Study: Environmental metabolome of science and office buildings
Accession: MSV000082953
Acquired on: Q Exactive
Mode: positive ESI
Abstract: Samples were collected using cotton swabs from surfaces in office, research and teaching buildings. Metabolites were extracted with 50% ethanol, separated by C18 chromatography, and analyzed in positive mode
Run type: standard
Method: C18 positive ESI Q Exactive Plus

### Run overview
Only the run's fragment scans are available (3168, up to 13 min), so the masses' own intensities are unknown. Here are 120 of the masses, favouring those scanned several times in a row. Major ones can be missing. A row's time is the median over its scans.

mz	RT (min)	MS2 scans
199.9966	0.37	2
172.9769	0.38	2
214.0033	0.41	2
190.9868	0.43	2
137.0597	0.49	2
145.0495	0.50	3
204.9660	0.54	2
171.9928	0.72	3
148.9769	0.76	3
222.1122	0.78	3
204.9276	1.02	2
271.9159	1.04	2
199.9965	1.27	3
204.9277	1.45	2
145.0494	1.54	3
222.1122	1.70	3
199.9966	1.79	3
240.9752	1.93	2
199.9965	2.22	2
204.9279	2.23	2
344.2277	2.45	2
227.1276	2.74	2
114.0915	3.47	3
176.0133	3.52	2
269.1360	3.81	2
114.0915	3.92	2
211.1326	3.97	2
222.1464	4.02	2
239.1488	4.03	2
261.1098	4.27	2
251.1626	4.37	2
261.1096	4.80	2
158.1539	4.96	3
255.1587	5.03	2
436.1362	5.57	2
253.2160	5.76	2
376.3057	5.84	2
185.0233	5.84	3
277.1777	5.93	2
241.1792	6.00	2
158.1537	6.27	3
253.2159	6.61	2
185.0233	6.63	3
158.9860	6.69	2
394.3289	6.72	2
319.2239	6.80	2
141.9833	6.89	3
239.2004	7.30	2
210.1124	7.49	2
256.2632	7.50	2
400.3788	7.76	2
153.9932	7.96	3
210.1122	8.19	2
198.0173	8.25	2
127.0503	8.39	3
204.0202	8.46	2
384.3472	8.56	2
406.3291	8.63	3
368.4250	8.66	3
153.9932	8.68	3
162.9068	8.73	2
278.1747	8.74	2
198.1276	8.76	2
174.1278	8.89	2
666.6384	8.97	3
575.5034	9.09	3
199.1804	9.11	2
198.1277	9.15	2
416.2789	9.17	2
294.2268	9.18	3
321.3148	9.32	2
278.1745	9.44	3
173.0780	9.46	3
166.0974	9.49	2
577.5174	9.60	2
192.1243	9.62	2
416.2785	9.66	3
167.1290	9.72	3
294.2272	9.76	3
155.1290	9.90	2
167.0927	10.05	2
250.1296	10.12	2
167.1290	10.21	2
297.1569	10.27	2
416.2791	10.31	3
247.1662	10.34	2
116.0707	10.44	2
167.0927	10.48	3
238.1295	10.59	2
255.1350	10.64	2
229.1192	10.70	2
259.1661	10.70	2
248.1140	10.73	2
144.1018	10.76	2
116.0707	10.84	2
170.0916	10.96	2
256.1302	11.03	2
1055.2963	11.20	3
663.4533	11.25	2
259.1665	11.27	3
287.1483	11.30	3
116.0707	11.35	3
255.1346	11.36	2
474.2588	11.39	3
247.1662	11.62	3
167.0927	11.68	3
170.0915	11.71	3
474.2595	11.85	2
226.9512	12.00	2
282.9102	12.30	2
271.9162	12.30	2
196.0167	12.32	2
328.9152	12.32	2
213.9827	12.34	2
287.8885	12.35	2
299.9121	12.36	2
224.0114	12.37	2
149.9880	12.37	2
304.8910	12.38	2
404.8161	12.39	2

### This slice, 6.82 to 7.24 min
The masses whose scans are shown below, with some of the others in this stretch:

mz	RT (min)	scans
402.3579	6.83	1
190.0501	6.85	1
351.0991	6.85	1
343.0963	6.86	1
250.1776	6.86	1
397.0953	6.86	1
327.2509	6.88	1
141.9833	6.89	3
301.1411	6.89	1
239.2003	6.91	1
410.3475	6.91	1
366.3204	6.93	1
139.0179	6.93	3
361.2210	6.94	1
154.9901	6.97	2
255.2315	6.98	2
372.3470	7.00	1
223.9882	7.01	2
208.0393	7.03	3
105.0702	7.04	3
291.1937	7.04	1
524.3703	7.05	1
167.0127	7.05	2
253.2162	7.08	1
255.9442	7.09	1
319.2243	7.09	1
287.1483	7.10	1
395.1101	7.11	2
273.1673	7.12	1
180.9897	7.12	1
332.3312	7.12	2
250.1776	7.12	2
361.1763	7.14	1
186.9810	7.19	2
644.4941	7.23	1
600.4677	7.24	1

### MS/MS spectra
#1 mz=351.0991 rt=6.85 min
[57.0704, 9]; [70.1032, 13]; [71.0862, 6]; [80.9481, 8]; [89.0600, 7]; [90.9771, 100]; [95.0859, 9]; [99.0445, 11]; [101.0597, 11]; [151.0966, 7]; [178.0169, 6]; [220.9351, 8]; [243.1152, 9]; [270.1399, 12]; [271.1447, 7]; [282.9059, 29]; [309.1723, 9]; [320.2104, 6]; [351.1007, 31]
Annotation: Ion formula probably C19H20KO4+. This ion alone may not settle the call.

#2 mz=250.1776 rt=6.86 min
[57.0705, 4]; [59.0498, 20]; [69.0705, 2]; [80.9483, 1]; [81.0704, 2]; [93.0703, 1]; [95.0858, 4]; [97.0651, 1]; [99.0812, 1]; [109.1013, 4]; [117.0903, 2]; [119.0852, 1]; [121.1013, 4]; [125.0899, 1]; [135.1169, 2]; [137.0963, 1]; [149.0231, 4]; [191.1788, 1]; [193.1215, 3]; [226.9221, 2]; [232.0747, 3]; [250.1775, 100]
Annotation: The ion is C13H25NNaO2+. This ion alone may not settle the call.
Annotated peaks:
  m/z 57.0705 C4H9+
  m/z 59.0498 C3H7O+
  m/z 69.0705 C5H9+
  m/z 81.0704 C6H9+
  m/z 93.0703 C7H9+
  m/z 95.0858 C7H11+
  m/z 97.0651 C6H9O+
  m/z 99.0812 C6H11O+
  m/z 109.1013 C8H13+
  m/z 117.0903 C6H13O2+
  m/z 119.0852 C9H11+
  m/z 121.1013 C9H13+
  m/z 135.1169 C10H15+
  m/z 137.0963 C9H13O+
  m/z 250.1775 precursor

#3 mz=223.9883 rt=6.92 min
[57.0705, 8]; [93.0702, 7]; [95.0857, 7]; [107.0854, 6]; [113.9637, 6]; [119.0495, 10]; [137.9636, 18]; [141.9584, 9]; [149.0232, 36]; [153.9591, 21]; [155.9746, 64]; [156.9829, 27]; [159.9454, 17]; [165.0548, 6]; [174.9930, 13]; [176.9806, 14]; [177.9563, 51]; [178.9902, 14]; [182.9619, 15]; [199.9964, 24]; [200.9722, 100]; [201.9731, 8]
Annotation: Reads as inorganic or metal-containing ion.

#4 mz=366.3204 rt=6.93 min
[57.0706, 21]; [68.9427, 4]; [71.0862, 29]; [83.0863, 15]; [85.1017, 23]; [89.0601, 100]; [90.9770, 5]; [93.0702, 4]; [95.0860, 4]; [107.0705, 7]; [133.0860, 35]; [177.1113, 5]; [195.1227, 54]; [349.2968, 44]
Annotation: C19H44NO5+; most likely C19H40O5 as [M+NH4]+. No structure assigned. Likely class: Organooxygen compounds.
Annotated peaks:
  m/z 57.0706 C4H9+
  m/z 71.0862 C5H11+
  m/z 83.0863 C6H11+
  m/z 85.1017 C6H13+
  m/z 93.0702 C7H9+
  m/z 95.0860 C7H11+
  m/z 107.0705 C4H11O3+
  m/z 195.1227 C8H19O5+
  m/z 349.2968 C19H41O5+ (loss of NH3)
Structure candidates for C19H40O5 [M+NH4]+, most likely first:
  2-[2-[2-(2-undecoxyethoxy)ethoxy]ethoxy]ethanol, CCCCCCCCCCCOCCOCCOCCOCCO (0.49)
  something else (0.51)

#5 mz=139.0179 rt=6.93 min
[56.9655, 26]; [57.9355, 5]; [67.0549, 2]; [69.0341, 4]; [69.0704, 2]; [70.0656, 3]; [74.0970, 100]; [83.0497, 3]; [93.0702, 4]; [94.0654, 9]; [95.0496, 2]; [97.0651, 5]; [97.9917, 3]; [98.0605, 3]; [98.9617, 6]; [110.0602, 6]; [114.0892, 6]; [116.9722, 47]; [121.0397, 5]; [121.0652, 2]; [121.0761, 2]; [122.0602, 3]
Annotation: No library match. Formula: undetermined.

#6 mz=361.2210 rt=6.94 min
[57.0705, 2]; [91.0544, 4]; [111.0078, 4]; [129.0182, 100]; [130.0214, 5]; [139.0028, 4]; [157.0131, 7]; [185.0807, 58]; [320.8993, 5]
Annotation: [M+H]+, C18H32O7, CCCCOC(=O)CC(O)(CC(=O)OCCCC)C(=O)OCCCC, Tributyl citrate [level 2]. Compound class: Organic acids and derivatives > Carboxylic acids and derivatives.
Annotated peaks:
  m/z 57.0705 C4H9+ (*CCCC)
  m/z 111.0078 C5H3O3+
  m/z 129.0182 C5H5O4+
  m/z 157.0131 C6H5O5+
  m/z 185.0807 C9H13O4+

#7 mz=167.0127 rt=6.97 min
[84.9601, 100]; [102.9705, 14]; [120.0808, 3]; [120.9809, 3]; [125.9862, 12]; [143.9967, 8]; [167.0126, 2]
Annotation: Reads as inorganic or metal-containing ion.

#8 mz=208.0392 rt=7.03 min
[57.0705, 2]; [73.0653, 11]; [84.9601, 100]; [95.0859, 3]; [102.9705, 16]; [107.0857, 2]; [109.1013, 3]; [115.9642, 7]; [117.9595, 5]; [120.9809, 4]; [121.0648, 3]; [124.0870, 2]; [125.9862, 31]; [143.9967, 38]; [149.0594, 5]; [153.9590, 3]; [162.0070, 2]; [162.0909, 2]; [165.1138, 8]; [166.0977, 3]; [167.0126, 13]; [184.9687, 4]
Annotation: Likely calcium adduct ion: CaC7H10N3O2+.

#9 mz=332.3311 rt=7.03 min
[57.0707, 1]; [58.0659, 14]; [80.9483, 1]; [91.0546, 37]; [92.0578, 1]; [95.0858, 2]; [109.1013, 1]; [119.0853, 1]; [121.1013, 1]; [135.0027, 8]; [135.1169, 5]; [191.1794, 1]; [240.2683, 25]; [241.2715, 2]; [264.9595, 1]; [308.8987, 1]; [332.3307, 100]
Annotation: Likely Benzyl-dimethyl-tetradecylammonium, CCCCCCCCCCCCCC[N+](C)(C)Cc1ccccc1 or a close isomer (C23H42N, [M]+). Likely class: Benzene and substituted derivatives.
Annotated peaks:
  m/z 58.0659 C3H8N+
  m/z 91.0546 C7H7+
  m/z 95.0858 C7H11+
  m/z 135.1169 C10H15+
  m/z 240.2683 C16H34N+ (loss of C7H8)
  m/z 332.3307 precursor

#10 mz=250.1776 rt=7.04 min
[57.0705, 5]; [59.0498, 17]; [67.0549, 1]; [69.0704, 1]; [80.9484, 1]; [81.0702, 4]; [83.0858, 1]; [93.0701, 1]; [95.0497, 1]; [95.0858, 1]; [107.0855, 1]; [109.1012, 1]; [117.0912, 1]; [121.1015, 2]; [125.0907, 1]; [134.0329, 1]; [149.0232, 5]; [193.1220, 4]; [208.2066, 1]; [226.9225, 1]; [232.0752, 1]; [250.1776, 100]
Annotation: C13H25NNaO2+; most likely C13H25NO2 as [M+Na]+. No structure assigned. This ion alone may not settle the call.
Annotated peaks:
  m/z 57.0705 C4H9+
  m/z 59.0498 C3H7O+
  m/z 67.0549 C5H7+
  m/z 69.0704 C5H9+
  m/z 81.0702 C6H9+
  m/z 83.0858 C6H11+
  m/z 93.0701 C7H9+
  m/z 95.0497 C6H7O+
  m/z 95.0858 C7H11+
  m/z 107.0855 C8H11+
  m/z 109.1012 C8H13+
  m/z 117.0912 C6H13O2+
  m/z 121.1015 C9H13+
  m/z 250.1776 precursor

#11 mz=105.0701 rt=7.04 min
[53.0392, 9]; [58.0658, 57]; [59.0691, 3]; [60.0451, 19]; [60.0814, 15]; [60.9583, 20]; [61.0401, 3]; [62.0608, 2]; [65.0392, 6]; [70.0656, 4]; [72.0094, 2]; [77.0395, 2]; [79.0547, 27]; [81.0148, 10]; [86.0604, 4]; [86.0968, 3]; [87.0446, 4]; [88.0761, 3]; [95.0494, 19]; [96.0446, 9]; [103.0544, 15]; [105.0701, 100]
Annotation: Ion formula probably C8H9+. A better scan would help confirm this.

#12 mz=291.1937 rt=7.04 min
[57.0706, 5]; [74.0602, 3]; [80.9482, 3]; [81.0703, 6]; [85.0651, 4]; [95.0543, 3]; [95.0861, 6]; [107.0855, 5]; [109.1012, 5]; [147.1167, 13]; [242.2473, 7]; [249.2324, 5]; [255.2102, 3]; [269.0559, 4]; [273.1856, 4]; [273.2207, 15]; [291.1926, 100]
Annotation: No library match. Formula: undetermined. Low-mass fragments fit 147.1167 C11H15+, 109.1012 C8H13+, 107.0855 C8H11+, 95.0861 C7H11+, 85.0651 C5H9O+, 81.0703 C6H9+, 74.0602 C3H8NO+, 57.0706 C4H9+.

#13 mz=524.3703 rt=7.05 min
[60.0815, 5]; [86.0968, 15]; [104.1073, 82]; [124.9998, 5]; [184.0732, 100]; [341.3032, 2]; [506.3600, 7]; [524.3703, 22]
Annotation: lysophosphatidylcholine; LPC 18:0; C26H54NO7P; [M+H]+.
Annotated peaks:
  m/z 60.0815 C3H10N+
  m/z 86.0968 C5H12N+
  m/z 104.1073 C5H14NO+
  m/z 124.9998 C2H6O4P+
  m/z 184.0732 C5H15NO4P+
  m/z 506.3600 C26H53NO6P+ (loss of H2O)
  m/z 524.3703 precursor

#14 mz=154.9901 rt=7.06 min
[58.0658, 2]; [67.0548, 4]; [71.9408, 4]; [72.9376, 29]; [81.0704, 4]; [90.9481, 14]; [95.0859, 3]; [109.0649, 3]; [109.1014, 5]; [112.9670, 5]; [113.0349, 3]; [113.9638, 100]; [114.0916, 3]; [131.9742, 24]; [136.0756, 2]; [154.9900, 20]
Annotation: Reads as inorganic or metal-containing ion.

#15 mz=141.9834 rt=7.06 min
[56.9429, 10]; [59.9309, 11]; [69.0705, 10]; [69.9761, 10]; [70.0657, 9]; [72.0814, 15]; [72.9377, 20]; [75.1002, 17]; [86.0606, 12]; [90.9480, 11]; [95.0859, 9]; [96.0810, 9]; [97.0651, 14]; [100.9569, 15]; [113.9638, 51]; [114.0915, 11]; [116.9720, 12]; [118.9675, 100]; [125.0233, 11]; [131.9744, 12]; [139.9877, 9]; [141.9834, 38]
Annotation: Likely chromium adduct ion: CrC2H6N2O2+.

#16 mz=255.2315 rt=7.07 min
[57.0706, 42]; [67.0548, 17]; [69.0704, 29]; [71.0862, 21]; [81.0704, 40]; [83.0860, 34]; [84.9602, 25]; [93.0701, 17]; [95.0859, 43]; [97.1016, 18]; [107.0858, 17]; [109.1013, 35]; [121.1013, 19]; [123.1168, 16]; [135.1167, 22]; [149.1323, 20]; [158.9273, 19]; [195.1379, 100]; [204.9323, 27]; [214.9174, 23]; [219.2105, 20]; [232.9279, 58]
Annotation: The ion is C16H31O2+. Likely class: Fatty Acyls.
Annotated peaks:
  m/z 57.0706 C4H9+
  m/z 67.0548 C5H7+
  m/z 69.0704 C5H9+
  m/z 71.0862 C5H11+
  m/z 81.0704 C6H9+
  m/z 83.0860 C6H11+
  m/z 93.0701 C7H9+
  m/z 95.0859 C7H11+
  m/z 97.1016 C7H13+
  m/z 107.0858 C8H11+
  m/z 109.1013 C8H13+
  m/z 121.1013 C9H13+
  m/z 123.1168 C9H15+
  m/z 135.1167 C10H15+
  m/z 219.2105 C16H27+ (loss of 2 H2O)

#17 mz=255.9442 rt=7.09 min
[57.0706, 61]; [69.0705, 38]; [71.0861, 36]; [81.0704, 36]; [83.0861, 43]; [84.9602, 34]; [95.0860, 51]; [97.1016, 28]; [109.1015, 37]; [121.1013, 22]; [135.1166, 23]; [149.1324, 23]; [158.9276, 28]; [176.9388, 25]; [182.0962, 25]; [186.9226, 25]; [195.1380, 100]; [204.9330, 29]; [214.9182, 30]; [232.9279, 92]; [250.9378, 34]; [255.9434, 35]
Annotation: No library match. Formula: undetermined.

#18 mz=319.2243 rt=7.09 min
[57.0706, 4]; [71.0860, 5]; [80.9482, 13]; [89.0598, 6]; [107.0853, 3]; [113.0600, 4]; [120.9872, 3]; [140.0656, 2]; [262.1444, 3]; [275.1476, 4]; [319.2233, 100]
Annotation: The ion is C18H32NaO3+. This ion alone may not settle the call.

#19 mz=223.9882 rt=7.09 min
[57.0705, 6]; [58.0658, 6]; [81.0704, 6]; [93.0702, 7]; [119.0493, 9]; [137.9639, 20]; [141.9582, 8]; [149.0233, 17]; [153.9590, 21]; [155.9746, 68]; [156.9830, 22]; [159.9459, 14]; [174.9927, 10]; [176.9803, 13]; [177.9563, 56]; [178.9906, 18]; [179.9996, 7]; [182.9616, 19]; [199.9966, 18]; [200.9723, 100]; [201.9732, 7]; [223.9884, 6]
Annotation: Reads as inorganic or metal-containing ion.

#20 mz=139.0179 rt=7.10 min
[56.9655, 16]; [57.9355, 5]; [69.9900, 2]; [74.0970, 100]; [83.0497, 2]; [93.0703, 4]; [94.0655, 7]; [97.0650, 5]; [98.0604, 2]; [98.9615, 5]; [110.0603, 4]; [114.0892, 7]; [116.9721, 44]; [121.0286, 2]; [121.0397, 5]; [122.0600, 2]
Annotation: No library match. Formula: undetermined.

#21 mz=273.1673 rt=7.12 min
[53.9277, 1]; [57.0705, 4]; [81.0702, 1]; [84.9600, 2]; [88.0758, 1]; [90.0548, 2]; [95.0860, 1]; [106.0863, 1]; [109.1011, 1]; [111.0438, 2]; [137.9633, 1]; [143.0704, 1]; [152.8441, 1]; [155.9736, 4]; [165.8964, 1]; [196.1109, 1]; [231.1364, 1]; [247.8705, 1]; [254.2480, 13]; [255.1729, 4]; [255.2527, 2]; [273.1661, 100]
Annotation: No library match. Formula: undetermined. Low-mass fragments fit 109.1011 C8H13+, 106.0863 C4H12NO2+, 95.0860 C7H11+, 88.0758 C4H10NO+, 81.0702 C6H9+, 57.0705 C4H9+.

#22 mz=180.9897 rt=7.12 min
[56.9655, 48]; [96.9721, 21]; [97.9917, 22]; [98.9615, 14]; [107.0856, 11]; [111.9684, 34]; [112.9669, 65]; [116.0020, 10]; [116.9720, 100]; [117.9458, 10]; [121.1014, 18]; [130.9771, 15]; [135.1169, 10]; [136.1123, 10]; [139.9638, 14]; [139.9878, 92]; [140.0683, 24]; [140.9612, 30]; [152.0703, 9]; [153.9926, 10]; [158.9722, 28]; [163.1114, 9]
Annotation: Likely calcium adduct ion: CaC3H6N2O3Na+.

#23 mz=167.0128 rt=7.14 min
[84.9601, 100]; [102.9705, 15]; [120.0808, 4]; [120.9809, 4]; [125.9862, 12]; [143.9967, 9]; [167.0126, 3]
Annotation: Reads as inorganic or metal-containing ion.

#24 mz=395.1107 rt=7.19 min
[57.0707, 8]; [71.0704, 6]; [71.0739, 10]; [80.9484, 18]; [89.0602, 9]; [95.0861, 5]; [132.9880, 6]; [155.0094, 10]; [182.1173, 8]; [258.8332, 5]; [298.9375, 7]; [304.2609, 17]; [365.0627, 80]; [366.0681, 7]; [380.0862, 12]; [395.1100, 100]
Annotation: Tentatively Tangeritin, COc1ccc(-c2cc(=O)c3c(OC)c(OC)c(OC)c(OC)c3o2)cc1 (C20H20O7, [M+Na]+). Likely class: Flavonoids. A better scan would help confirm this.
Annotated peaks:
  m/z 57.0707 C4H9+
  m/z 89.0602 C4H9O2+
  m/z 95.0861 C7H11+
  m/z 365.0627 C18H14NaO7+ (loss of C2H6)
  m/z 380.0862 C19H17NaO7+•
  m/z 395.1100 precursor
Structure candidates for C20H20O7 [M+Na]+, most likely first:
  Tangeritin, COc1ccc(-c2cc(=O)c3c(OC)c(OC)c(OC)c(OC)c3o2)cc1 (0.63)
  5,6,7,8-tetramethoxy-2-(2-methoxyphenyl)chromen-4-one, COc1ccccc1-c1cc(=O)c2c(OC)c(OC)c(OC)c(OC)c2o1 (0.05)
  Sinensetin, COc1ccc(-c2cc(=O)c3c(OC)c(OC)c(OC)cc3o2)cc1OC (0.03)
  something else (0.29)

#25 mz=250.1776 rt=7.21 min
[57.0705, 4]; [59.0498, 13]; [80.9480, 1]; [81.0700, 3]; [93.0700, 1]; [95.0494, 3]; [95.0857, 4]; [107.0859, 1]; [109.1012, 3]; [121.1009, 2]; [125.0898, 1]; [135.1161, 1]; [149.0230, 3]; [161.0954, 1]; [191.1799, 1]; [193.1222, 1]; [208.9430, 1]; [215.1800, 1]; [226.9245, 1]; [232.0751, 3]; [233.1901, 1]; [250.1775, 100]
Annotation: [M+Na]+ of C13H25NO2; a weak lead is 13-aminotridec-8-enoic acid, NCCCCC=CCCCCCCC(=O)O or something close to it. Likely class: Fatty Acyls. This ion alone may not settle the call.
Annotated peaks:
  m/z 57.0705 C4H9+
  m/z 59.0498 C3H7O+
  m/z 81.0700 C6H9+
  m/z 93.0700 C7H9+
  m/z 95.0494 C6H7O+
  m/z 95.0857 C7H11+
  m/z 107.0859 C8H11+
  m/z 109.1012 C8H13+
  m/z 121.1009 C9H13+
  m/z 250.1775 precursor

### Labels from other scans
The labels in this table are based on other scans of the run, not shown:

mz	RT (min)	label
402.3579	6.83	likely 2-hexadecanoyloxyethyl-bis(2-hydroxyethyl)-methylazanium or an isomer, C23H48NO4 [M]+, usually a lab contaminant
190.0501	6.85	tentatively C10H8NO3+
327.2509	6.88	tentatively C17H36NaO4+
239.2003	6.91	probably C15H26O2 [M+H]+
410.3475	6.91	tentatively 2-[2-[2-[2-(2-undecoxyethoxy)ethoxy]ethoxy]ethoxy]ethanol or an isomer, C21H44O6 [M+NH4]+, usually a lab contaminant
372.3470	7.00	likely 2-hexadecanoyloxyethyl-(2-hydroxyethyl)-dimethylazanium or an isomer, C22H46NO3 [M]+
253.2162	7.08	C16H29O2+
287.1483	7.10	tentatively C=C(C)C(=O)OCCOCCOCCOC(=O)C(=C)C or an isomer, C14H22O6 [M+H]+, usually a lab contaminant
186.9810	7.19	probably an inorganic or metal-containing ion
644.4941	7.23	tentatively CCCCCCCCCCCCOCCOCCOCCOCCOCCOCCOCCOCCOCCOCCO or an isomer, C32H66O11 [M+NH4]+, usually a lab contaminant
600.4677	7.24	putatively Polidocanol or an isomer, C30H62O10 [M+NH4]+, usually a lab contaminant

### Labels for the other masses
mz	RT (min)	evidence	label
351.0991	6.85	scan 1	tentatively C19H20KO4+
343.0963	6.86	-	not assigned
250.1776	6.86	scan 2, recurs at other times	probably C13H25NNaO2+ (perhaps background, or a peak's tail)
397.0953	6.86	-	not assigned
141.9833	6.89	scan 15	probably a chromium adduct ion
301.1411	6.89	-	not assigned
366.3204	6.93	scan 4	probably C19H40O5 [M+NH4]+
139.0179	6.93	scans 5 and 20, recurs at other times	not assigned (perhaps background, or a peak's tail)
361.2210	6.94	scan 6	putatively Tributyl citrate, C18H32O7 [M+H]+, usually a lab contaminant
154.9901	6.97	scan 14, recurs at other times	probably an inorganic or metal-containing ion (perhaps background, or a peak's tail)
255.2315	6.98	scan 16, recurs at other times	C16H31O2+ (perhaps background, or a peak's tail)
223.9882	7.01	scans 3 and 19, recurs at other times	probably an inorganic or metal-containing ion (perhaps background, or a peak's tail)
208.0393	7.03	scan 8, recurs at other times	probably a calcium adduct ion (perhaps background, or a peak's tail)
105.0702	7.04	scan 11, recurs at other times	tentatively C8H9+ (perhaps background, or a peak's tail)
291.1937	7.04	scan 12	not assigned
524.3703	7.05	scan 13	LPC 18:0, C26H54NO7P [M+H]+
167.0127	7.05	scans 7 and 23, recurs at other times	probably an inorganic or metal-containing ion (perhaps background, or a peak's tail)
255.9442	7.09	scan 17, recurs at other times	not assigned (perhaps background, or a peak's tail)
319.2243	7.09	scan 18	probably C18H32NaO3+
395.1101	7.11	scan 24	tentatively Tangeritin, C20H20O7 [M+Na]+
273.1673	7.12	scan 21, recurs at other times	not assigned (perhaps background, or a peak's tail)
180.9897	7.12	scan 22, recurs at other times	probably a calcium adduct ion (perhaps background, or a peak's tail)
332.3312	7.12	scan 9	likely Benzyl-dimethyl-tetradecylammonium or an isomer, C23H42N [M]+, usually a lab contaminant
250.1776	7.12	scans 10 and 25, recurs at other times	tentatively 13-aminotridec-8-enoic acid or an isomer, C13H25NO2 [M+Na]+ (perhaps background, or a peak's tail)
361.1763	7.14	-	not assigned